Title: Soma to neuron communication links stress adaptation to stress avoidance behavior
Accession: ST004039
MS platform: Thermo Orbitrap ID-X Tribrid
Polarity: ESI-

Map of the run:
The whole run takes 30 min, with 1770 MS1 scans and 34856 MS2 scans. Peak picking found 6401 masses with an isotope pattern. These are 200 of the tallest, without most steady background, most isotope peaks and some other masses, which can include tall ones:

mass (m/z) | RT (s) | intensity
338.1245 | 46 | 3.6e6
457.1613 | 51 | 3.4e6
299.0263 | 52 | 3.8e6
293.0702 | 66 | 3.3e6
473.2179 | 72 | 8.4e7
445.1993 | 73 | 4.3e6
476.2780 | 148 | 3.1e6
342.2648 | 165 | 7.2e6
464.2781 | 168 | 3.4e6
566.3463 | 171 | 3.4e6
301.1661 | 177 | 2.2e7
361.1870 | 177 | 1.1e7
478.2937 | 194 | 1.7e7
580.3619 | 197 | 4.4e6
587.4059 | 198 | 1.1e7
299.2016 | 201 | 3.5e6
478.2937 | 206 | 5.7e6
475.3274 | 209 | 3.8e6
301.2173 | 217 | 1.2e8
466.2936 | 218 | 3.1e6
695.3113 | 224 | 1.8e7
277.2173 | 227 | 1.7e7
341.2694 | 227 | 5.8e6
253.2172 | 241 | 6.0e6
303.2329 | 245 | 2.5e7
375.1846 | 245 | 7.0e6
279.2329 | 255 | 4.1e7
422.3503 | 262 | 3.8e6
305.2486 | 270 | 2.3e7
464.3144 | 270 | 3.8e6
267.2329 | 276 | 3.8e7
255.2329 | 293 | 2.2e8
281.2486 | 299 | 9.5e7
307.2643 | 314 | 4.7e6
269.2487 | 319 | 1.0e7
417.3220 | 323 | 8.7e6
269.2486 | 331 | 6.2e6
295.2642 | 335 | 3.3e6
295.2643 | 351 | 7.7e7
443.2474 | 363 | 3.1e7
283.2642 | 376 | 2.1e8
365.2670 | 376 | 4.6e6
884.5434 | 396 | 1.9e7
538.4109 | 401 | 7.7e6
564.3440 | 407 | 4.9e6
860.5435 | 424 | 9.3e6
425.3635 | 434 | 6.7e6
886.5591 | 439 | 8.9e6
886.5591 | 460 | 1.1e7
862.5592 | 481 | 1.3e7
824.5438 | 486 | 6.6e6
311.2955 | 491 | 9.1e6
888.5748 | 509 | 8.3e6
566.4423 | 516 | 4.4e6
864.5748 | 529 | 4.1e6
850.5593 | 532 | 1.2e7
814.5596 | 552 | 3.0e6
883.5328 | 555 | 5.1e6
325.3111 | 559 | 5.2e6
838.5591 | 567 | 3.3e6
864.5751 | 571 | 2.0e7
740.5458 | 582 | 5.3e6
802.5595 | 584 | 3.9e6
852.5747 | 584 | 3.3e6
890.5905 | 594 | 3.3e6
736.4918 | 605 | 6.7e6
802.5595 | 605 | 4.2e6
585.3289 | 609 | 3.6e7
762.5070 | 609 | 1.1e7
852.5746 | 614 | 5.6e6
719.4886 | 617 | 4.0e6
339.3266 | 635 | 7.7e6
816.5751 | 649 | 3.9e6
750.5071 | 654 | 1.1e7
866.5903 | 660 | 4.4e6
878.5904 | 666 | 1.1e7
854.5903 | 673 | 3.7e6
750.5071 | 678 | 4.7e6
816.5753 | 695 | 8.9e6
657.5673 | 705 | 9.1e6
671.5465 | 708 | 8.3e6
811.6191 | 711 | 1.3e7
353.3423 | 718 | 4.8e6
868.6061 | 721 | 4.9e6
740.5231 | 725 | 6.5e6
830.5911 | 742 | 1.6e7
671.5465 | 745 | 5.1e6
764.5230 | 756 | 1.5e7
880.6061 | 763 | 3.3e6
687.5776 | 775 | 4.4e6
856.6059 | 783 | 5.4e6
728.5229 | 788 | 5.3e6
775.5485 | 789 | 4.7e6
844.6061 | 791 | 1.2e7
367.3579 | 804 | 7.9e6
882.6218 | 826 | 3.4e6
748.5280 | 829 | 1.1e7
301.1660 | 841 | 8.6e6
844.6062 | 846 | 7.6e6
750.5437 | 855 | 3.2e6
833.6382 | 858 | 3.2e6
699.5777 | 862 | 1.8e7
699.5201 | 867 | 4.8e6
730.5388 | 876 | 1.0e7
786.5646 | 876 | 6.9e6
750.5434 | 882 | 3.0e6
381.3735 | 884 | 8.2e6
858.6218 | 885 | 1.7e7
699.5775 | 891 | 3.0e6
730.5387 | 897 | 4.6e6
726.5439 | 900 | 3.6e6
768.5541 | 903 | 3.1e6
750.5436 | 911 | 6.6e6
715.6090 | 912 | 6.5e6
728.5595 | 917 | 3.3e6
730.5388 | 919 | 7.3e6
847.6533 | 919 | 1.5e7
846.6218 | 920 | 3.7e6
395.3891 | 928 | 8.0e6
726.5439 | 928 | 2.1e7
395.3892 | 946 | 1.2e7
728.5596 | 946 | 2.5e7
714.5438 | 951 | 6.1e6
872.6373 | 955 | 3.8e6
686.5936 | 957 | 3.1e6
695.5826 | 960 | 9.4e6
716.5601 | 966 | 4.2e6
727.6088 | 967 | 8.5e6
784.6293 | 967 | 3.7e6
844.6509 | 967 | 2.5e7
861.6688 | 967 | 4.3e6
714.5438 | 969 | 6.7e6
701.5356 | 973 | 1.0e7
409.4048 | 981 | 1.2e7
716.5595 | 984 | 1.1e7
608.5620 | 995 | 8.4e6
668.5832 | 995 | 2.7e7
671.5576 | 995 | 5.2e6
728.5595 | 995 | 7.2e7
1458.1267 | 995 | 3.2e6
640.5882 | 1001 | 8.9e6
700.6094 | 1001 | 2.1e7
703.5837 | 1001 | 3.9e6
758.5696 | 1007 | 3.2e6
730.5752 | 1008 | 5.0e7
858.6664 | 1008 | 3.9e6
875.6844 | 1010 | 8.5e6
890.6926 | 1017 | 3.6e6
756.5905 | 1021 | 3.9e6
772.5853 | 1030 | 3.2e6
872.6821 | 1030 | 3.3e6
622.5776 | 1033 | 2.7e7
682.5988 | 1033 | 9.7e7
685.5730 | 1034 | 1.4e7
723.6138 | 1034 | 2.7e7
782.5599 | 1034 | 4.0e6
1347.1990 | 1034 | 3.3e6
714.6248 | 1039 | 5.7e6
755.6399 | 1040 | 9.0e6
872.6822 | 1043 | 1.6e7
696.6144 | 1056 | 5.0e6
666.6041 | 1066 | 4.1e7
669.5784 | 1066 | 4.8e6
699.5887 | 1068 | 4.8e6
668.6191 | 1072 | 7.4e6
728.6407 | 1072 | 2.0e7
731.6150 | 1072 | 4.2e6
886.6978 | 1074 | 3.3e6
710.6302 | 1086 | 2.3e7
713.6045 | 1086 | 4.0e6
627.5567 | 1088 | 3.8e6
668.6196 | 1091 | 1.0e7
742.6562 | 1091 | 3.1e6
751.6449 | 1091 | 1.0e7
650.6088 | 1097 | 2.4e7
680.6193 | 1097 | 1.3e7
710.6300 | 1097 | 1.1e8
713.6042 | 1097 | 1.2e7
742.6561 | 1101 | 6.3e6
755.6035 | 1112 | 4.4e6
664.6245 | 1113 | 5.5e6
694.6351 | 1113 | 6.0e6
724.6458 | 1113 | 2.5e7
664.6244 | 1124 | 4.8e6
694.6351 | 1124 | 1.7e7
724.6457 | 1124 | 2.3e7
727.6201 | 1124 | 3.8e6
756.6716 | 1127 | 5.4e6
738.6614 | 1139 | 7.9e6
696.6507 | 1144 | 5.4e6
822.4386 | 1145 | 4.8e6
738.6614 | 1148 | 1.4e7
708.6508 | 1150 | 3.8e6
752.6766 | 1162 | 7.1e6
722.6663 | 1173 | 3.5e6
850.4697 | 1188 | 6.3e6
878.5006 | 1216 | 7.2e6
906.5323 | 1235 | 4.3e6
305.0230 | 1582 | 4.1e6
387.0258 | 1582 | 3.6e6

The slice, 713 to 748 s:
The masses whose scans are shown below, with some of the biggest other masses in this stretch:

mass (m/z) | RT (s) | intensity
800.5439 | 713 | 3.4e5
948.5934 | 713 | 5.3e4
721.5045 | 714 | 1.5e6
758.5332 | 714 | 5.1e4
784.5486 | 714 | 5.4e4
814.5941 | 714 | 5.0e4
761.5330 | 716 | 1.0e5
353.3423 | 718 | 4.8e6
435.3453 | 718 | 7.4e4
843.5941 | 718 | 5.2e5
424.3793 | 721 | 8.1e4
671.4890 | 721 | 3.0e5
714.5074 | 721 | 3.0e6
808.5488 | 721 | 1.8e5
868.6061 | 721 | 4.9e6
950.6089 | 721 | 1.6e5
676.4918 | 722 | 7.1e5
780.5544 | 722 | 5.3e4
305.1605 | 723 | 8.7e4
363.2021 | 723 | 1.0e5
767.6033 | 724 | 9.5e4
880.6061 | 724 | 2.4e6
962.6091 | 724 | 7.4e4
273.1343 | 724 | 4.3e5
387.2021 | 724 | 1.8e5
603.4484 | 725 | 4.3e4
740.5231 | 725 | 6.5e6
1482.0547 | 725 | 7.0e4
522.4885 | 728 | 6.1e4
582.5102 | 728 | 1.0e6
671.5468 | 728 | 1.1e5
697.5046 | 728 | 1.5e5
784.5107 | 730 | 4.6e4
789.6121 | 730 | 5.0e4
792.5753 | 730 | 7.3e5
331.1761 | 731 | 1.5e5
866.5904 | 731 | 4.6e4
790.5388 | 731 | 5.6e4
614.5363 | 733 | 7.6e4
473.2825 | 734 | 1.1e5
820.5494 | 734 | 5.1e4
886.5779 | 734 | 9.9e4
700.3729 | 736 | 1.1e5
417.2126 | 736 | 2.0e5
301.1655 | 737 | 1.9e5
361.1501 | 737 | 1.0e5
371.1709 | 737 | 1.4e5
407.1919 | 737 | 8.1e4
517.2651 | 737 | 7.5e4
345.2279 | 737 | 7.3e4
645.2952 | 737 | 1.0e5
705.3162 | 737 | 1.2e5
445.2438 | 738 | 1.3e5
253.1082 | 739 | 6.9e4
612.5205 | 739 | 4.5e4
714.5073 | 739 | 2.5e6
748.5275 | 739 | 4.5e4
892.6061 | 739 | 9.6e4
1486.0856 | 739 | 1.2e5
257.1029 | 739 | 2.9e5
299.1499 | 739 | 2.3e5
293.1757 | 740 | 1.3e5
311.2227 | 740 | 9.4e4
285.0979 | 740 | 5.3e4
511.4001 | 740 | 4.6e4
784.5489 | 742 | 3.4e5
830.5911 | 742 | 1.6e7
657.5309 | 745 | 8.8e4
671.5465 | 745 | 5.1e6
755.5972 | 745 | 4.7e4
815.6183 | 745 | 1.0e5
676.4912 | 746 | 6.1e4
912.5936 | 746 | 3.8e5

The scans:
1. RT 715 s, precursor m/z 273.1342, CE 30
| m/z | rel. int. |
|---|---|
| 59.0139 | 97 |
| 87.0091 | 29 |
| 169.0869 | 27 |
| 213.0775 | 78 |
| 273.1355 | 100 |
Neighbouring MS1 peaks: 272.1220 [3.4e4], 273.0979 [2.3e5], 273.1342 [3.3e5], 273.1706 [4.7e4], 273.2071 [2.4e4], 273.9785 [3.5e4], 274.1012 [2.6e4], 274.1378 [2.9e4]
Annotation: The ion is C13H21O6-.

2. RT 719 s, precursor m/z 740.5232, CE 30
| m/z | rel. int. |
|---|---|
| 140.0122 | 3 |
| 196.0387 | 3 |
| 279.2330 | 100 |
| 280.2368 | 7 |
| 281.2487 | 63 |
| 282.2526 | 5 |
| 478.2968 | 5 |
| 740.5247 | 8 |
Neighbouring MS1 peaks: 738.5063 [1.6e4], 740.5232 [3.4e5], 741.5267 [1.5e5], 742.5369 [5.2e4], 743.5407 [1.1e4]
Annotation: Lipid: PE 18:1_18:2 (C41H76NO8P, [M-H]-).

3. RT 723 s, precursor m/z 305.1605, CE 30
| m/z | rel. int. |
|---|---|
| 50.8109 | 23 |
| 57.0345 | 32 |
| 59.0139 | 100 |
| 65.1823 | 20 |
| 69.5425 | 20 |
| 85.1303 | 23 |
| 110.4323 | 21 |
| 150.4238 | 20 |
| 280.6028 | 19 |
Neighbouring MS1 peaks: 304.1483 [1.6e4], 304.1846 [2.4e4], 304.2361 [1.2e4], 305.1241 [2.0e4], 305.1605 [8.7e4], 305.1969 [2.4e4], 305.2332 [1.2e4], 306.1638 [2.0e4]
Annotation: Best ion formula, uncertain: C14H25O7-. Some main peaks are unassigned, so the spectrum may be mixed.

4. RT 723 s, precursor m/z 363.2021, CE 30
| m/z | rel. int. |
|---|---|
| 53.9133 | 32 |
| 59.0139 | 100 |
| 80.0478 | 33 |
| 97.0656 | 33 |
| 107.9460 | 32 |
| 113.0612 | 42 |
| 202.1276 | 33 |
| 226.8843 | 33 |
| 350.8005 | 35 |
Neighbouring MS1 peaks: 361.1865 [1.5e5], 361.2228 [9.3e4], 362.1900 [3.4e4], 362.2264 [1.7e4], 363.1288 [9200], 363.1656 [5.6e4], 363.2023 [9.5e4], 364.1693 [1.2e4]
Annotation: Best ion formula, uncertain: C17H31O8-.

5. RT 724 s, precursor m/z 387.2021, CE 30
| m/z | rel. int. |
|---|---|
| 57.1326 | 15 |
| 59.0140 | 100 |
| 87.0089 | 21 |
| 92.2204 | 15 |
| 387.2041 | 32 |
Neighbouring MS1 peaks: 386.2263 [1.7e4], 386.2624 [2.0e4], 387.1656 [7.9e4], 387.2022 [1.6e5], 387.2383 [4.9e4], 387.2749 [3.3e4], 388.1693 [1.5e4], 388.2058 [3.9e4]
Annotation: The ion is C19H31O8-. The spectrum may be mixed.

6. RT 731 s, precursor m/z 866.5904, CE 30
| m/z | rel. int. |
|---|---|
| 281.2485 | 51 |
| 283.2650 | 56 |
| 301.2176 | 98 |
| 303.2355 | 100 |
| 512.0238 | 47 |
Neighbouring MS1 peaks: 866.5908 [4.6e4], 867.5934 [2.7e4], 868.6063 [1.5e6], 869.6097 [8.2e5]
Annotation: Best ion formula, uncertain: C48H85NO10P-. Likely class: Glycerophospholipids.

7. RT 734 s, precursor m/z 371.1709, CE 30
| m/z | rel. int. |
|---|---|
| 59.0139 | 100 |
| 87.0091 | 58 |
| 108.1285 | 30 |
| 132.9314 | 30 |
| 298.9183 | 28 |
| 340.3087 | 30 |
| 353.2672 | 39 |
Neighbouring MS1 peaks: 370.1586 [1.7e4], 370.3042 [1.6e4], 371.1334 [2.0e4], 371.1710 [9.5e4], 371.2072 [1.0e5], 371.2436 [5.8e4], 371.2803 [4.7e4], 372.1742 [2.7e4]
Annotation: The ion is C18H27O8-. This scan alone may not settle the call. The spectrum may be mixed.

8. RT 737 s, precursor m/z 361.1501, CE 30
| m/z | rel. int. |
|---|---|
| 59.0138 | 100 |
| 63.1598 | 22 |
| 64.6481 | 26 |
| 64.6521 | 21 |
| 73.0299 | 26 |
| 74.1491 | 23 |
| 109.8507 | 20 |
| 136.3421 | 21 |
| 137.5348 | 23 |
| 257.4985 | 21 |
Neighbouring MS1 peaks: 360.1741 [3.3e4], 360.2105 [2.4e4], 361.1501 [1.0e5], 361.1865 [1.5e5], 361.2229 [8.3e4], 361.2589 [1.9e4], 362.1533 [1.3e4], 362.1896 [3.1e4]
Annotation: The ion is C16H25O9-. Some main peaks are unassigned, so the spectrum may be mixed. The spectrum may be mixed.

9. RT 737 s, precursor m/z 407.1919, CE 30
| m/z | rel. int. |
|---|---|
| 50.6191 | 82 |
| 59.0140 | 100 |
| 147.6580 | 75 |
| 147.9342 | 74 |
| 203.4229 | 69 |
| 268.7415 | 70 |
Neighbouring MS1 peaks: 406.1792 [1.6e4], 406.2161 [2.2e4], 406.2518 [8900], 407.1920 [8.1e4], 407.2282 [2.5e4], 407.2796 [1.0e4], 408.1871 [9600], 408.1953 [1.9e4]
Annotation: Best ion formula, uncertain: C18H31O10-. Some main peaks are unassigned, so the spectrum may be mixed.

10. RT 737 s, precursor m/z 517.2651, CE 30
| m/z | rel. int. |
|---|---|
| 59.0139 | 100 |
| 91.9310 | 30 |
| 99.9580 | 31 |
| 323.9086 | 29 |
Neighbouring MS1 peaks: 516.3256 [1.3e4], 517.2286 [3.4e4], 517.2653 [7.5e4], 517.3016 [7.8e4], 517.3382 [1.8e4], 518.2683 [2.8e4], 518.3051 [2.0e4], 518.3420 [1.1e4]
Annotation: Best ion formula, uncertain: C25H41O11-. This scan alone may not settle the call. The spectrum may be mixed.

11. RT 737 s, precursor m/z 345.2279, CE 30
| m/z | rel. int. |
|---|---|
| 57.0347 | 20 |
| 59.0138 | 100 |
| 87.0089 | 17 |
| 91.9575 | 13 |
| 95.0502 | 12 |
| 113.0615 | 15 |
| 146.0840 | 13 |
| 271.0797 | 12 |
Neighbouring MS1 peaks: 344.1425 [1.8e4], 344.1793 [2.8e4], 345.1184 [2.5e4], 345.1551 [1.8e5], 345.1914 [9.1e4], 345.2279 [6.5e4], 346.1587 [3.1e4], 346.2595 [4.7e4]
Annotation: Best ion formula, uncertain: C18H33O6-. The spectrum may be mixed.

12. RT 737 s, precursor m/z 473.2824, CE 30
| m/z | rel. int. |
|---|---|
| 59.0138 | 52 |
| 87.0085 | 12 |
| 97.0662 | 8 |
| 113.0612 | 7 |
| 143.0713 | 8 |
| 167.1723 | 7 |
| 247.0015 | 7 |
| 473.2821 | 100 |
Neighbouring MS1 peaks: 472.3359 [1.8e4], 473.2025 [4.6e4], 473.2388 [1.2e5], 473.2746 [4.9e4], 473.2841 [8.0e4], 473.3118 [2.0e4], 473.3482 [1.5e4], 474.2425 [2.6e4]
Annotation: No annotation. The spectrum may be mixed.

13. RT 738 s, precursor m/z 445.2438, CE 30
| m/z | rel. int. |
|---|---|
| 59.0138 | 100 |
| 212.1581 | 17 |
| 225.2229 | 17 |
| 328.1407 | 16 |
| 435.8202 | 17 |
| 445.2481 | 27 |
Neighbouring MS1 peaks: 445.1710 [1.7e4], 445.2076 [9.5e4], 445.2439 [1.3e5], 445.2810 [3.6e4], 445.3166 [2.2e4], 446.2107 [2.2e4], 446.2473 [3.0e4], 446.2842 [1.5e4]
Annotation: Best ion formula, uncertain: C22H37O9-. This scan alone may not settle the call. The spectrum may be mixed.

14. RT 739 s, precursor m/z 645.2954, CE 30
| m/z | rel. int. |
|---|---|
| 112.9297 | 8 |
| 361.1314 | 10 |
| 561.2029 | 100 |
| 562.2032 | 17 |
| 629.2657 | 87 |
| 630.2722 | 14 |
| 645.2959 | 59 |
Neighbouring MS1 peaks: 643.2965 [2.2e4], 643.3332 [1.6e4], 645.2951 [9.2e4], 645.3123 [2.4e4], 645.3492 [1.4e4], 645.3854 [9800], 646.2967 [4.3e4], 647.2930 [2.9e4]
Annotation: Tentative formulas, best first: C32H45N4O8S-, score 0.08.

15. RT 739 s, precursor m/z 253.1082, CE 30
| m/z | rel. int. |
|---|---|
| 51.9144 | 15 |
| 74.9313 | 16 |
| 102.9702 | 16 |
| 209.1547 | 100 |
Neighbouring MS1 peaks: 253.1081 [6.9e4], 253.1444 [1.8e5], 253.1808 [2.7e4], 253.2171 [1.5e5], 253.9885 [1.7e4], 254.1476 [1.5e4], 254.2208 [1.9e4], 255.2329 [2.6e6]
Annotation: Best ion formula, uncertain: C13H17O5-. Another ion of the same compound would help confirm this. Some main peaks are unassigned, so the spectrum may be mixed. The spectrum may be mixed.

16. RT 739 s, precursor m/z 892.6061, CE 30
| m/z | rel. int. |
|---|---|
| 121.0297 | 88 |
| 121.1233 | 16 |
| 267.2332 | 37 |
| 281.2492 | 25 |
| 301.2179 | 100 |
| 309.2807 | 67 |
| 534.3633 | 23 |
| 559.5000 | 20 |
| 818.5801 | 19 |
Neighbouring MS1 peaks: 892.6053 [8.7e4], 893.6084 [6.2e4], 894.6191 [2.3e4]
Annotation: Tentatively the lipid PC 40:6 (C48H84NO8P, [M+CH3COO]-).

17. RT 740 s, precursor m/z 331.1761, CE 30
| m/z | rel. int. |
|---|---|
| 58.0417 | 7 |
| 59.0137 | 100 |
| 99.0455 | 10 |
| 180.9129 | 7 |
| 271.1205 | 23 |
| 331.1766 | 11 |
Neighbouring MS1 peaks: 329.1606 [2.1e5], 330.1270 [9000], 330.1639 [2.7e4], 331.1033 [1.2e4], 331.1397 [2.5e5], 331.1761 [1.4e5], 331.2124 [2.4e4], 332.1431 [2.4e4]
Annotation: Best ion formula, uncertain: C16H27O7-. The spectrum may be mixed.

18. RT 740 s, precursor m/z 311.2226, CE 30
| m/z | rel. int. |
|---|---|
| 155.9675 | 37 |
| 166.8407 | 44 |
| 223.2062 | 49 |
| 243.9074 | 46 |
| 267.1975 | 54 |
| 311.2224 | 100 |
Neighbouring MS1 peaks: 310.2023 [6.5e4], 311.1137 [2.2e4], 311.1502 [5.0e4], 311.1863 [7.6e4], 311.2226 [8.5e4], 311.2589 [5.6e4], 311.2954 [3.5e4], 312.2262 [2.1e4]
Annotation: The ion is C18H31O4-. The spectrum may be mixed.

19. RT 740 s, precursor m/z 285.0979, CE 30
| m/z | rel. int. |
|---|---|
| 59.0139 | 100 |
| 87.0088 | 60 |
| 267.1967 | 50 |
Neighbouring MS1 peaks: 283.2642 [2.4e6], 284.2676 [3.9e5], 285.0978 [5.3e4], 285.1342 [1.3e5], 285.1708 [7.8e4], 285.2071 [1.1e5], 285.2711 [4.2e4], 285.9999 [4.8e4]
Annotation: Best ion formula, uncertain: C13H17O7-. The spectrum may be mixed.

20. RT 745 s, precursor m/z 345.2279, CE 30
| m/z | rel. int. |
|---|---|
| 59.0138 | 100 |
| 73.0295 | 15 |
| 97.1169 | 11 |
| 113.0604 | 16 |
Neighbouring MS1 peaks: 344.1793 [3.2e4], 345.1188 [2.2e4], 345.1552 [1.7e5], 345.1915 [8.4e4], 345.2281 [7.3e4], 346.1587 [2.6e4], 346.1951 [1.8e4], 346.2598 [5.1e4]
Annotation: The ion is C18H33O6-.

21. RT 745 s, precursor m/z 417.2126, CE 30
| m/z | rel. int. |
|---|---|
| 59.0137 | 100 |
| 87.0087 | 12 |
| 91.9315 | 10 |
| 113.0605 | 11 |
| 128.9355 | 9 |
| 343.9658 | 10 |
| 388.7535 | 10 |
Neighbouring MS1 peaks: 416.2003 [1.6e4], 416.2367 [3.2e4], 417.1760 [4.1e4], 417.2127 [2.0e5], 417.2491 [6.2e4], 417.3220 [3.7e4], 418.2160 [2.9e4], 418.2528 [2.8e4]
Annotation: The ion is C20H33O9-.

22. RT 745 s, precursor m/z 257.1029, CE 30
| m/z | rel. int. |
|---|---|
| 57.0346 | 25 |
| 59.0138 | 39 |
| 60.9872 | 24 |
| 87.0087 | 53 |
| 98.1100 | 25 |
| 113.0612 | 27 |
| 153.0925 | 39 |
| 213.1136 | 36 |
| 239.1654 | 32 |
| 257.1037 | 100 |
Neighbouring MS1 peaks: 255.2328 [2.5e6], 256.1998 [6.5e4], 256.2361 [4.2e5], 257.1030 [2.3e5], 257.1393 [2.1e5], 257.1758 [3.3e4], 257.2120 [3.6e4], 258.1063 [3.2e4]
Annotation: Best ion formula, uncertain: C12H17O6-. The spectrum may be mixed.

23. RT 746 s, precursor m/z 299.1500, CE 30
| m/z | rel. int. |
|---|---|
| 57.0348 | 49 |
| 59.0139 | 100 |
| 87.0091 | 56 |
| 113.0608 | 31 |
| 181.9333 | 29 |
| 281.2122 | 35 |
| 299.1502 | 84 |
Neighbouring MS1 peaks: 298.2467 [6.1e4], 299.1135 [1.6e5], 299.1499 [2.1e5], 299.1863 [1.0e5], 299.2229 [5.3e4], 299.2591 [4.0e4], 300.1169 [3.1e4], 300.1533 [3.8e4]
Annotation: The ion is C15H23O6-.

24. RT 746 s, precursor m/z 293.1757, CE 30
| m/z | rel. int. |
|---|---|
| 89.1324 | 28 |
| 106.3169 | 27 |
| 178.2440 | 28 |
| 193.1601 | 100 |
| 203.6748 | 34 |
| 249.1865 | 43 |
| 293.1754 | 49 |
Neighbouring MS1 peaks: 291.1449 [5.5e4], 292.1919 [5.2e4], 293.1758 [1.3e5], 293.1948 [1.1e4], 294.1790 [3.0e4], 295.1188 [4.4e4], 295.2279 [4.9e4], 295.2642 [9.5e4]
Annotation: The ion is C17H25O4-. This scan alone may not settle the call.
Candidates for C17H26O4 [M-H]-, with the chance of each: CC(C(=O)O)C(=O)OC1(C(C)C)C2CC3CC(C2)CC1C3 7%; CC(C(=O)O)C(=O)OC1(C(C)C)CC2CC1C1CCCC21 3%; other 90%

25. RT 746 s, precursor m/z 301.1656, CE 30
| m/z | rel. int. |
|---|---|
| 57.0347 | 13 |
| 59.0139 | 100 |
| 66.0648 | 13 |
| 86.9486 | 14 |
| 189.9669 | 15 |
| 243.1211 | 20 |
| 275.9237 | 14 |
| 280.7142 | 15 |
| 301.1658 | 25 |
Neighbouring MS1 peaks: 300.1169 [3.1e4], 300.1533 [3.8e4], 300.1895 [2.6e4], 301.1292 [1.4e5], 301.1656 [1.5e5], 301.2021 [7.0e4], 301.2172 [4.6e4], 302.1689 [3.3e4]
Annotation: Best ion formula, uncertain: C15H25O6-. The spectrum may be mixed.

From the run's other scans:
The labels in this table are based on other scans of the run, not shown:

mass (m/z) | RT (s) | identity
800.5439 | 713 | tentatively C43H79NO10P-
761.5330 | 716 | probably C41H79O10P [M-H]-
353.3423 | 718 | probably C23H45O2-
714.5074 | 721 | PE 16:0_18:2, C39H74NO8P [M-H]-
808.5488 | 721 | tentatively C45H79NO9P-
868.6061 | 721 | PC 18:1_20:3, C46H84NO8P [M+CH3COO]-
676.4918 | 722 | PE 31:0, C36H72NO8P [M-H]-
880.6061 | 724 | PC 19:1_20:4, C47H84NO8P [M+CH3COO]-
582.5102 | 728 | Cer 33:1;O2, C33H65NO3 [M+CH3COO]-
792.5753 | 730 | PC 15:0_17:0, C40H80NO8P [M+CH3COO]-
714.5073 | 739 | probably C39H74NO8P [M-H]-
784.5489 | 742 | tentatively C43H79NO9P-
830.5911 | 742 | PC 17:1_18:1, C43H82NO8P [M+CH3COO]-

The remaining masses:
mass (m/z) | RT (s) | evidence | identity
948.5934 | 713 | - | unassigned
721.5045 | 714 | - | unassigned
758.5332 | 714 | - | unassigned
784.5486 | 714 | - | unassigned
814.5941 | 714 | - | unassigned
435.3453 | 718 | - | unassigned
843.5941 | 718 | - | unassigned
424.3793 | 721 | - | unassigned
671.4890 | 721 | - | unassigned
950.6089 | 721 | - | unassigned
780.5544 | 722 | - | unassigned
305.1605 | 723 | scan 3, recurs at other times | tentatively C14H25O7- (the spectrum may be mixed) (perhaps background, or a peak's tail)
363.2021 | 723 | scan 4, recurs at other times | tentatively C17H31O8- (perhaps background, or a peak's tail)
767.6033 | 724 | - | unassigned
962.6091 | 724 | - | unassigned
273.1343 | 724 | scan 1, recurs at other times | C13H21O6- (perhaps background, or a peak's tail)
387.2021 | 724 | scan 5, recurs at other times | C19H31O8- (the spectrum may be mixed) (perhaps background, or a peak's tail)
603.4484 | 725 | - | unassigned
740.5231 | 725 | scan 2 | PE 18:1_18:2, C41H76NO8P [M-H]-
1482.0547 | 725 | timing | probably [2M-H]- of the molecule that gives 740.5231 (PE 18:1_18:2)
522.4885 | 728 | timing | probably [M-H]- of the molecule that gives 582.5102 (Cer 33:1;O2)
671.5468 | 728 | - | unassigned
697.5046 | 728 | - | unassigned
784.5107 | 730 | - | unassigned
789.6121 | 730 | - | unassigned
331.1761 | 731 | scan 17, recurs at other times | tentatively C16H27O7- (the spectrum may be mixed) (perhaps background, or a peak's tail)
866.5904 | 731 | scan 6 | tentatively C48H85NO10P-
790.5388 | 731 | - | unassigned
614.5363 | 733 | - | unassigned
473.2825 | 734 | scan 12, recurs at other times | unassigned (perhaps background, or a peak's tail)
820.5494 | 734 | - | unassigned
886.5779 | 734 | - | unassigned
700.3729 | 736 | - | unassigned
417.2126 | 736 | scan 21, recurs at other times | C20H33O9- (perhaps background, or a peak's tail)
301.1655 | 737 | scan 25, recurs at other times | tentatively C15H25O6- (the spectrum may be mixed) (perhaps background, or a peak's tail)
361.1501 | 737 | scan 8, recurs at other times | probably C16H25O9- (the spectrum may be mixed) (perhaps background, or a peak's tail)
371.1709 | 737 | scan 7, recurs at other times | probably C18H27O8- (the spectrum may be mixed) (perhaps background, or a peak's tail)
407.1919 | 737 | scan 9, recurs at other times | tentatively C18H31O10- (the spectrum may be mixed) (perhaps background, or a peak's tail)
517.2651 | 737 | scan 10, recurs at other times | tentatively C25H41O11- (the spectrum may be mixed) (perhaps background, or a peak's tail)
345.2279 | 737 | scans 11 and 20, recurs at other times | tentatively C18H33O6- (the spectrum may be mixed) (perhaps background, or a peak's tail)
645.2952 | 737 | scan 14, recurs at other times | unassigned (perhaps background, or a peak's tail)
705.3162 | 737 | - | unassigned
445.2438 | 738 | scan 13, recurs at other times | tentatively C22H37O9- (the spectrum may be mixed) (perhaps background, or a peak's tail)
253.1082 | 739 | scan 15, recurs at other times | tentatively C13H17O5- (the spectrum may be mixed) (perhaps background, or a peak's tail)
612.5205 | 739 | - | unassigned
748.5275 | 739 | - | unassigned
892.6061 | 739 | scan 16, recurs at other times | tentatively PC 40:6, C48H84NO8P [M+CH3COO]- (perhaps background, or a peak's tail)
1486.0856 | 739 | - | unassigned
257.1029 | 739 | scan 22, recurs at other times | tentatively C12H17O6- (the spectrum may be mixed) (perhaps background, or a peak's tail)
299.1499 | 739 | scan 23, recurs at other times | C15H23O6- (perhaps background, or a peak's tail)
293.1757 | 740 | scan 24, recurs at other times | probably C17H25O4- (perhaps background, or a peak's tail)
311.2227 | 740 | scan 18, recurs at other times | probably C18H31O4- (the spectrum may be mixed) (perhaps background, or a peak's tail)
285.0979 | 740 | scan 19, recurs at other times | tentatively C13H17O7- (the spectrum may be mixed) (perhaps background, or a peak's tail)
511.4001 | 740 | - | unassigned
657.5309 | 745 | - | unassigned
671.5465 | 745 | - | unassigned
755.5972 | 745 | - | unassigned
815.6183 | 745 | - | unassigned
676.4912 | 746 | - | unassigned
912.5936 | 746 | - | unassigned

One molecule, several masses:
- At 725 s, 2 masses probably come from one molecule, PE 18:1_18:2 (C41H76NO8P): 740.5231 [M-H]- and 1482.0547 [2M-H]-.
- At 728 s, 2 masses probably come from one molecule, Cer 33:1;O2 (C33H65NO3): 582.5102 [M+CH3COO]- and 522.4885 [M-H]-.